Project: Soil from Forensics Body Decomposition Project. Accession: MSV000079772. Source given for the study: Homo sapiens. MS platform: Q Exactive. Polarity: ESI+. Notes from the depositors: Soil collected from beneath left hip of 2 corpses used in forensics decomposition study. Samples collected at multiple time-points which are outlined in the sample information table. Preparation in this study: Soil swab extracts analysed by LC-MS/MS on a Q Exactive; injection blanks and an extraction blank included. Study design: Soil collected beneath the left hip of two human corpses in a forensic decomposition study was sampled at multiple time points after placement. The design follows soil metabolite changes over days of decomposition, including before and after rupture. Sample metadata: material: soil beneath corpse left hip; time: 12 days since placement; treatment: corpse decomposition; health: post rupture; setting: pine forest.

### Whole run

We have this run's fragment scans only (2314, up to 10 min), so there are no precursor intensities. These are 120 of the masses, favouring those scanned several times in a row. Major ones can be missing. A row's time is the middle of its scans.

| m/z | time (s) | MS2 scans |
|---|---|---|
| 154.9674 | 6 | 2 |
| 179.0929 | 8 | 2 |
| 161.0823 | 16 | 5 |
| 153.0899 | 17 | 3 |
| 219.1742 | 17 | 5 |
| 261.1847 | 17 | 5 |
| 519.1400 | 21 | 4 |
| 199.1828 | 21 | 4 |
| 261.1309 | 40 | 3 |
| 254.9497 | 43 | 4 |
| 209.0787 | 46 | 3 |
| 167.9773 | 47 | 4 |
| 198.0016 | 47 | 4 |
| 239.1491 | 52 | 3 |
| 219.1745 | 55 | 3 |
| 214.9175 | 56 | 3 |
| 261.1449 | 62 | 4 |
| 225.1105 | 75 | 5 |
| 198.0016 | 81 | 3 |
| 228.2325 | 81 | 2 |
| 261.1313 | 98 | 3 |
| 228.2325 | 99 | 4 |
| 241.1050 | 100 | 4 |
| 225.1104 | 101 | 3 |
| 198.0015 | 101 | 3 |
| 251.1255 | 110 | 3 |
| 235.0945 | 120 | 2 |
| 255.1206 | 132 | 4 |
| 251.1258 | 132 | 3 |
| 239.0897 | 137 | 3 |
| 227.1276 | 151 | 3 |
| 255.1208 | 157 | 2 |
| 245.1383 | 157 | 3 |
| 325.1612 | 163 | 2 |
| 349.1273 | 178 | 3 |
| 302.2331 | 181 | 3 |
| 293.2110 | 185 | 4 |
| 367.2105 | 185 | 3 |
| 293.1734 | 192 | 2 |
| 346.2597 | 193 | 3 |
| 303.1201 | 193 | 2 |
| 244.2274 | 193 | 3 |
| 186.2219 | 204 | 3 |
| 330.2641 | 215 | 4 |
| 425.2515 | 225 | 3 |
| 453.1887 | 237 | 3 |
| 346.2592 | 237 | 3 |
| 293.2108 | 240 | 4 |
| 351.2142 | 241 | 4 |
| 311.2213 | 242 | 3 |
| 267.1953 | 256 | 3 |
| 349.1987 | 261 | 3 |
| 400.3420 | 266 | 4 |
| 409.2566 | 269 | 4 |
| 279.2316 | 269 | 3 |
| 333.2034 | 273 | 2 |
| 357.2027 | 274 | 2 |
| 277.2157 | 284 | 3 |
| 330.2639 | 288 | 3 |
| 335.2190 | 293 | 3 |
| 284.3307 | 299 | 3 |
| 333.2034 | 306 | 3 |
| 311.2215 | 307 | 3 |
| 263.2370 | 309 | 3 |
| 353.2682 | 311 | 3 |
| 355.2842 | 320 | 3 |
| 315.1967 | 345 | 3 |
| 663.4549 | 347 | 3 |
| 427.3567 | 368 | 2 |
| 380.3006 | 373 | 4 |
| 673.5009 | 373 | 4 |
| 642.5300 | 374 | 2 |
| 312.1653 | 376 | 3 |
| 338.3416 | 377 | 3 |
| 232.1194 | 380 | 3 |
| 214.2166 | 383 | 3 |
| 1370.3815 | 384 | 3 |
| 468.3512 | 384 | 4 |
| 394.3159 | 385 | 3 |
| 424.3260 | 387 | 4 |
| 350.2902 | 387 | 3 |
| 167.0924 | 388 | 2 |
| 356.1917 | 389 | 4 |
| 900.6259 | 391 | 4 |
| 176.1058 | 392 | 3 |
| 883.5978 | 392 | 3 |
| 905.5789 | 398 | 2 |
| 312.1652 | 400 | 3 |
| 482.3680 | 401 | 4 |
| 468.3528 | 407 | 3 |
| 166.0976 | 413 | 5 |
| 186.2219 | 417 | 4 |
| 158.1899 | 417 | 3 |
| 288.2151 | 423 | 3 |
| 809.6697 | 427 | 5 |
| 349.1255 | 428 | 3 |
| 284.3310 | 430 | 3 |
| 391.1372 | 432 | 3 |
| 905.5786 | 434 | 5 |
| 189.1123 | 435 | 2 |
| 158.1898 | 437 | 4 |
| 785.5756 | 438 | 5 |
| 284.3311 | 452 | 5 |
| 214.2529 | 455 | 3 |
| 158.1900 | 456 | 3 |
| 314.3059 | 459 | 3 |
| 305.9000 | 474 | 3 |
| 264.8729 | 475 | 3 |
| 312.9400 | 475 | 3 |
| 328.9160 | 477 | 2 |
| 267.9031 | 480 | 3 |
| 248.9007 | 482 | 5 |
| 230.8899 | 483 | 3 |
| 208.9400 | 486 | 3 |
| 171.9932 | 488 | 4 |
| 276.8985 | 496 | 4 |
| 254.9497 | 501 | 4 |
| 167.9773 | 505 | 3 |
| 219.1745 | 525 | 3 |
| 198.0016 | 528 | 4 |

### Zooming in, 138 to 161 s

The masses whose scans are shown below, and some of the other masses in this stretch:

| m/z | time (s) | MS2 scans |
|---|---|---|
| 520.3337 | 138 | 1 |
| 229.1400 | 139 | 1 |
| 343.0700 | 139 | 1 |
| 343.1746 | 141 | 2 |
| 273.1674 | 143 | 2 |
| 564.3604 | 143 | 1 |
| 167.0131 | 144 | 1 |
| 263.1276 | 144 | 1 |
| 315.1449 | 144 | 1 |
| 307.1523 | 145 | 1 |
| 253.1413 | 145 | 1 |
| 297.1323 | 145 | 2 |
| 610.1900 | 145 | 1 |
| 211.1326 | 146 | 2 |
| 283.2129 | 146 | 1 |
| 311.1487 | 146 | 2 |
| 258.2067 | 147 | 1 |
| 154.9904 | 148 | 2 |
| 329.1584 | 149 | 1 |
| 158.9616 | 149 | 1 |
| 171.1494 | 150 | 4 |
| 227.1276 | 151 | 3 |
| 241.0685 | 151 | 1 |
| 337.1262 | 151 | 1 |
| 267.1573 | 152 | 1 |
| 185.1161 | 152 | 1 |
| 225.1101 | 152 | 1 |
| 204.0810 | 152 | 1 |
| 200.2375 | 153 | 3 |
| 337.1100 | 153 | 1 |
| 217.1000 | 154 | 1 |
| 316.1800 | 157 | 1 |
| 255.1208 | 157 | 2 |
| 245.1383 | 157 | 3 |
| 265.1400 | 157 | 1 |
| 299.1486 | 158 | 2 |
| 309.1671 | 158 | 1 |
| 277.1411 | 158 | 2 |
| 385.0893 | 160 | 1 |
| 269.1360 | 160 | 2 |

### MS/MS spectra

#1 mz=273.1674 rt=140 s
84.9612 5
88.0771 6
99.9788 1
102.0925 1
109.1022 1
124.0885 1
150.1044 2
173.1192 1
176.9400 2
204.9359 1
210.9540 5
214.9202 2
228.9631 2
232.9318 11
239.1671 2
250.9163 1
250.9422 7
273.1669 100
Likely inorganic or metal-containing ion. (p = 0.80)

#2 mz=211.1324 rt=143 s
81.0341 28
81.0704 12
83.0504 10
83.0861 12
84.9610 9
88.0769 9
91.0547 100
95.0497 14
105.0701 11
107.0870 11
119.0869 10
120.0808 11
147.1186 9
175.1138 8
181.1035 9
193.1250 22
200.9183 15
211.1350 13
Formula candidates: C12H19O3+ 0.79. Under C12H19O3+: peaks explained: 105.0701 C8H9+, 95.0497 C6H7O+, 91.0547 C7H7+, 83.0861 C6H11+, 81.0704 C6H9+, 81.0341 C5H5O+.

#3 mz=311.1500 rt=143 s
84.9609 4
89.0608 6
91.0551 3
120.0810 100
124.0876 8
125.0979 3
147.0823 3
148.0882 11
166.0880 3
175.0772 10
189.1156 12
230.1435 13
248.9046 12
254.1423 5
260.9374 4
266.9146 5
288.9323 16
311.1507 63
Low-mass fragments fit 120.0810 C8H10N+, 89.0608 C4H9O2+. Possible markers: 120.0810 (phenylalanine immonium).

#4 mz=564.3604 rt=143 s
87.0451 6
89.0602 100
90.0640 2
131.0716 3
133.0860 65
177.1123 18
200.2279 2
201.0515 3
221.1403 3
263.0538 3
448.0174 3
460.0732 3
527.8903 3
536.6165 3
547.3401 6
C24H50O13, [M+NH4]+: dodecaethylene glycol or an isomer (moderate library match). OCCOCCOCCOCCOCCOCCOCCOCCOCCOCCOCCOCCO. Compound class: Organic oxygen compounds > Organooxygen compounds.
Peak formulas, by exact mass:
87.0451 = C4H7O2+
89.0602 = C4H9O2+
133.0860 = C6H13O3+
177.1123 = C8H17O4+

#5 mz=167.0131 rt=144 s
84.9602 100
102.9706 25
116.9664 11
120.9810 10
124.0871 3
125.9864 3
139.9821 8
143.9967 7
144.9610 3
Likely inorganic or metal-containing ion. (p = 0.80)

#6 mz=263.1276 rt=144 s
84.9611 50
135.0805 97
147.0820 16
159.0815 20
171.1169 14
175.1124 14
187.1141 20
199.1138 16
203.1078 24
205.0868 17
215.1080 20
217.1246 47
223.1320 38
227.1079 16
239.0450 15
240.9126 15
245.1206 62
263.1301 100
Composition C15H19O4+; not identified further.

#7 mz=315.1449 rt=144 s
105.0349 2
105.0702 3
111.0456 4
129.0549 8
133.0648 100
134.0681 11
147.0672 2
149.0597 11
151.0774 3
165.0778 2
Formula candidates: C16H19N4O3+ 0.66. If right, neutral C16H18N4O3, [M+H]+. Under C16H19N4O3+: assigned product ions: 149.0597 C9H9O2+, 133.0648 C9H9O+, 129.0549 C6H9O3+.

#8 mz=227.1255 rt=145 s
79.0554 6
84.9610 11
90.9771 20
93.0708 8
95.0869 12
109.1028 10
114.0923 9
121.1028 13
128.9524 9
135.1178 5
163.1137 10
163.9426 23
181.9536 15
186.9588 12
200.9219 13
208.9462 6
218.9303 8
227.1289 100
Unassigned.

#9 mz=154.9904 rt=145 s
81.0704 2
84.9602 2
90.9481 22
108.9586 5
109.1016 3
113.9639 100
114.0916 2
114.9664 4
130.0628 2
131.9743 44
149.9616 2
Likely inorganic or metal-containing ion. (p = 0.80)

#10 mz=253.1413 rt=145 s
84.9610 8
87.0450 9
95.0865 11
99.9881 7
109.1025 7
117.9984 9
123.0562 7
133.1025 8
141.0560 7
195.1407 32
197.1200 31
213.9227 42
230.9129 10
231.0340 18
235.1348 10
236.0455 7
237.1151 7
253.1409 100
Tentative composition C12H22NaO4+. The call may need more than this one scan.

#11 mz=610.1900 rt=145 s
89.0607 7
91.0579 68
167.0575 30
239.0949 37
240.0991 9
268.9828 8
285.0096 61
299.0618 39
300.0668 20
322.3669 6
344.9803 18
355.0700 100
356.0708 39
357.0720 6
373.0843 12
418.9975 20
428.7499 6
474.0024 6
Likely siloxane background ion. (p = 0.95)

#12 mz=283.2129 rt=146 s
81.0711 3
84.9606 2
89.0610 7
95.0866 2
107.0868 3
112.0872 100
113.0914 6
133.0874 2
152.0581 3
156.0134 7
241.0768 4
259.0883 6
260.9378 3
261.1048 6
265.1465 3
Formula candidates: C14H27N4O2+ 0.08.

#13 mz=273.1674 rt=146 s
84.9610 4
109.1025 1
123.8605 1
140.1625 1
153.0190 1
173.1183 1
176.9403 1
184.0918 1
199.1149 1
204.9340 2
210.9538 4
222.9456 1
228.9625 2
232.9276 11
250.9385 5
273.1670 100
Likely inorganic or metal-containing ion. (p = 0.80)

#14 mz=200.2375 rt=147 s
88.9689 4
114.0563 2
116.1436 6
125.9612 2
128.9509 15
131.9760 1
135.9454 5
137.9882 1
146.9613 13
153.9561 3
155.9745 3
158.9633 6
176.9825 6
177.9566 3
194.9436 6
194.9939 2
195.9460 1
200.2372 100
Likely inorganic or metal-containing ion. (p = 0.80)

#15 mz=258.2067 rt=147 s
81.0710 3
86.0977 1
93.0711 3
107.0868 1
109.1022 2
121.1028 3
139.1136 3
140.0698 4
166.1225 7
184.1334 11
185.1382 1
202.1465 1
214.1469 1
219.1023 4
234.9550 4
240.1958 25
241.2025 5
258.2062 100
Likely formula C14H27NO3 ([M+H]+, ion C14H28NO3+). This scan alone may not settle the call. (p = 0.72).
Peak formulas, by exact mass:
81.0710 = C6H9+
93.0711 = C7H9+
109.1022 = C8H13+
184.1334 = C10H18NO2+ (loss of C4H10O)
240.1958 = C14H26NO2+ (loss of H2O)
258.2062 = C14H28NO3+ (precursor)
Possible structures for C14H27NO3 [M+H]+ (probability):
12-acetamidododecanoic acid, CC(=O)NCCCCCCCCCCCC(=O)O 0.28
something else 0.72

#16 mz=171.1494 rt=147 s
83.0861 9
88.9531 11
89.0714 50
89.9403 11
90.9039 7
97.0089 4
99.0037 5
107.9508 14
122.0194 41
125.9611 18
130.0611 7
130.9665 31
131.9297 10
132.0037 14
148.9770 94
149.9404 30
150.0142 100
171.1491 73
Tentative composition C9H19N2O+. The call may need more than this one scan. Much of the strong signal is not assigned to this ion.

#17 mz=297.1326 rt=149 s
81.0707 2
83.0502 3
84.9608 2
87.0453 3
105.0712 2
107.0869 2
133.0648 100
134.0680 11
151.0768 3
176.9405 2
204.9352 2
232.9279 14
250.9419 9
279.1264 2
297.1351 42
Likely formula C15H20O6 ([M+H]+, ion C15H21O6+). (p = 0.92).
Peak formulas, by exact mass:
133.0648 = C9H9O+
297.1351 = C15H21O6+ (precursor)

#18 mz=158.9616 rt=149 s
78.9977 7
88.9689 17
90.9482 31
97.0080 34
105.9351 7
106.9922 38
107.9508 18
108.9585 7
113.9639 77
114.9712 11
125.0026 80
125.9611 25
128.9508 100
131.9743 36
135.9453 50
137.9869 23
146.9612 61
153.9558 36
Likely salt cluster ion. (p = 0.80)

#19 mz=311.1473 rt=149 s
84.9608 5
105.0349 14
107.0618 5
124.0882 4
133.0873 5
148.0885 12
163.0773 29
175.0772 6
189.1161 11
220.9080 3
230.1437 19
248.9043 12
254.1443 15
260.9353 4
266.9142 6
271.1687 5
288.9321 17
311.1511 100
Unknown.

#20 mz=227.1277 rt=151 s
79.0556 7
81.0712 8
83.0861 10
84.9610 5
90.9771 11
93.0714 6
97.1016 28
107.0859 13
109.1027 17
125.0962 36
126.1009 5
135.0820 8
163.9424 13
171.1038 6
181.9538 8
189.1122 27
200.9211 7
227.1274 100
Tentative composition C12H19O4+. This scan alone may not settle the call.

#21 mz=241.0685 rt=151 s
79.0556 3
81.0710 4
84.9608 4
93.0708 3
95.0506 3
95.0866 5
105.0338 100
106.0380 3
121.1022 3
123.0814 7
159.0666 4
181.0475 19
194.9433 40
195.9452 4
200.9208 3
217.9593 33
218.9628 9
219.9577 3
[M+Na]+ of C9H14O6, probably triacetin, CC(=O)OCC(COC(C)=O)OC(C)=O. (p = 0.71).
Peak formulas, by exact mass:
95.0866 = C7H11+
105.0338 = C7H5O+
123.0814 = C8H11O+
159.0666 = C7H11O4+ (loss of C2H3NaO2)
181.0475 = C7H10NaO4+ (loss of C2H4O2)
Possible structures for C9H14O6 [M+Na]+ (probability):
triacetin, CC(=O)OCC(COC(C)=O)OC(C)=O 0.71
1,1-diacetyloxypropan-2-yl acetate, CC(=O)OC(C)C(OC(C)=O)OC(C)=O 0.05
something else 0.24

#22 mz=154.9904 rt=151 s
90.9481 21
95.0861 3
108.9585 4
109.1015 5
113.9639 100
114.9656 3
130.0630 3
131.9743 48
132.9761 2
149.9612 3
Likely iron adduct ion: FeC4H7N2O+. (p = 0.92)

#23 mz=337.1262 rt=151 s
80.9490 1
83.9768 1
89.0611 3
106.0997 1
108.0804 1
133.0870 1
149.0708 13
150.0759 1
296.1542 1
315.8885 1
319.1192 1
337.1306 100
Formula candidates: C12H21N2O9+ 0.10.

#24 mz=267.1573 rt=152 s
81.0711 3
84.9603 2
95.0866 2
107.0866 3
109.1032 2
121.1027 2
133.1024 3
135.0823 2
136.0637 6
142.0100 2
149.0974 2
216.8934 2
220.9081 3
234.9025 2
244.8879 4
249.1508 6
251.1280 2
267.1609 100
Low-mass fragments fit 95.0866 C7H11+, 81.0711 C6H9+.

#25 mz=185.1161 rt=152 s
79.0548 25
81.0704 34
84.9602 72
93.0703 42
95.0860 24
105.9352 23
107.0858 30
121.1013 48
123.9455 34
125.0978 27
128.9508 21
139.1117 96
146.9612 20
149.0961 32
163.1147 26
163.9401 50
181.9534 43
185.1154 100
Losses from the precursor: 2 H2O to 149.0961, CH2O2 to 139.1117. Low-mass fragments fit 107.0858 C8H11+, 95.0860 C7H11+, 93.0703 C7H9+, 81.0704 C6H9+, 79.0548 C6H7+.

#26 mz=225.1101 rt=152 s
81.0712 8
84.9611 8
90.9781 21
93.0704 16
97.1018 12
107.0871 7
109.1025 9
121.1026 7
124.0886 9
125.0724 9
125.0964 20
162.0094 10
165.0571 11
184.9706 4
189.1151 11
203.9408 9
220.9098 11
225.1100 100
Low-mass fragments fit 97.1018 C7H13+.

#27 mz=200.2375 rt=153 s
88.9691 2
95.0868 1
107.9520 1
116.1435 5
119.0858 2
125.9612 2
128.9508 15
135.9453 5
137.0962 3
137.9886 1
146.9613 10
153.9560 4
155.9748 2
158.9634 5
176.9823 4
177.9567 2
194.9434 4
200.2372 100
Likely inorganic or metal-containing ion. (p = 0.80)

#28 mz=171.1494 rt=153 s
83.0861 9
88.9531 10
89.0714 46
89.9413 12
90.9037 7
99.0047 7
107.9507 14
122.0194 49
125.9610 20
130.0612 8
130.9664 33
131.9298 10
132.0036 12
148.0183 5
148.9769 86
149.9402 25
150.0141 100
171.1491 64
Tentative composition C9H19N2O+. The call may need more than this one scan. Much of the strong signal is not assigned to this ion.

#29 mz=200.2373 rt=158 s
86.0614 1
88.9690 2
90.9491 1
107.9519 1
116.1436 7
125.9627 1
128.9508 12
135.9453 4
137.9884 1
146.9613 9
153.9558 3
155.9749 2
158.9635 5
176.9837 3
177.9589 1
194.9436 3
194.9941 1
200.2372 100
Likely inorganic or metal-containing ion. (p = 0.80)

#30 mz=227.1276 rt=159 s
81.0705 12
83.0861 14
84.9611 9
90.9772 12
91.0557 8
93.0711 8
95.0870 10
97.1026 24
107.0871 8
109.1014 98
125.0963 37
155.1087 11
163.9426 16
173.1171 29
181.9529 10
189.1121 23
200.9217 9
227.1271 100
Likely formula C12H18O4 ([M+H]+, ion C12H19O4+). (p = 0.82).
Peak formulas, by exact mass:
81.0705 = C6H9+
83.0861 = C6H11+
93.0711 = C7H9+
109.1014 = C8H13+
125.0963 = C8H13O+
173.1171 = C9H17O3+ (loss of C3H2O)
189.1121 = C9H17O4+ (loss of C3H2)
227.1271 = C12H19O4+ (precursor)

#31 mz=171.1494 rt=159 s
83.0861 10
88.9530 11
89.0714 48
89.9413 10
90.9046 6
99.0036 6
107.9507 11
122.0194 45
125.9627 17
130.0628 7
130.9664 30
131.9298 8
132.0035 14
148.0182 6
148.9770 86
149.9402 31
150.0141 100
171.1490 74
Tentative composition C9H19N2O+. The call may need more than this one scan. Much of the strong signal is not assigned to this ion.

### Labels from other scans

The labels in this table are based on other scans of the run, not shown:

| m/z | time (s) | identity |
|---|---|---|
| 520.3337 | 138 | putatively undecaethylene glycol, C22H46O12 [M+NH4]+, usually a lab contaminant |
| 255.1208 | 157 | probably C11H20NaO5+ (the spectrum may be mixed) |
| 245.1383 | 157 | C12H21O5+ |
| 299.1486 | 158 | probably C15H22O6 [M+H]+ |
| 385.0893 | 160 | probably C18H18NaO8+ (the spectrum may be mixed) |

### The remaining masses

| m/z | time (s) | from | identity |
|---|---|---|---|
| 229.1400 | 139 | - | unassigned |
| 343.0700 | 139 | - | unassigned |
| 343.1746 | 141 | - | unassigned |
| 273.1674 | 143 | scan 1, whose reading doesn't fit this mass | unassigned |
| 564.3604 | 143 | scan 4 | tentatively dodecaethylene glycol or an isomer, C24H50O13 [M+NH4]+, usually a lab contaminant |
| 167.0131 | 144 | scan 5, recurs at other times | probably an inorganic or metal-containing ion (perhaps background, or a peak's tail) |
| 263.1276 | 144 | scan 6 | probably C15H19O4+ |
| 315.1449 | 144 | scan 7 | unassigned |
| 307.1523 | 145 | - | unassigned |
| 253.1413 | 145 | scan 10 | tentatively C12H22NaO4+ |
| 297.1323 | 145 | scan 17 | probably C15H20O6 [M+H]+ |
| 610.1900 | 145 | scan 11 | probably a siloxane background ion |
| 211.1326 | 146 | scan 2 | unassigned |
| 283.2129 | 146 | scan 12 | unassigned |
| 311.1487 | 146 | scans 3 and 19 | unassigned |
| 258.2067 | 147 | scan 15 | probably C14H27NO3 [M+H]+ |
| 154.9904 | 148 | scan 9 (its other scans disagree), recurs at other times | probably an inorganic or metal-containing ion (perhaps background, or a peak's tail) |
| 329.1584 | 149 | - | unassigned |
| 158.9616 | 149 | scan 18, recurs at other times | probably a salt cluster ion (perhaps background, or a peak's tail) |
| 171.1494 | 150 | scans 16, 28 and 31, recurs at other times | tentatively C9H19N2O+ (the spectrum may be mixed) (perhaps background, or a peak's tail) |
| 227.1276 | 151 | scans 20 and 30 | probably C12H18O4 [M+H]+ |
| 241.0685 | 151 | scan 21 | likely triacetin, C9H14O6 [M+Na]+ |
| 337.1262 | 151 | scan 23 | unassigned |
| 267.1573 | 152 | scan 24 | unassigned |
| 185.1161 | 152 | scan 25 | unassigned |
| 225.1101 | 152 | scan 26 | unassigned |
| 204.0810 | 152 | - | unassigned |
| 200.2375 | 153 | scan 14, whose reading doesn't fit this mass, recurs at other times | unassigned (perhaps background, or a peak's tail) |
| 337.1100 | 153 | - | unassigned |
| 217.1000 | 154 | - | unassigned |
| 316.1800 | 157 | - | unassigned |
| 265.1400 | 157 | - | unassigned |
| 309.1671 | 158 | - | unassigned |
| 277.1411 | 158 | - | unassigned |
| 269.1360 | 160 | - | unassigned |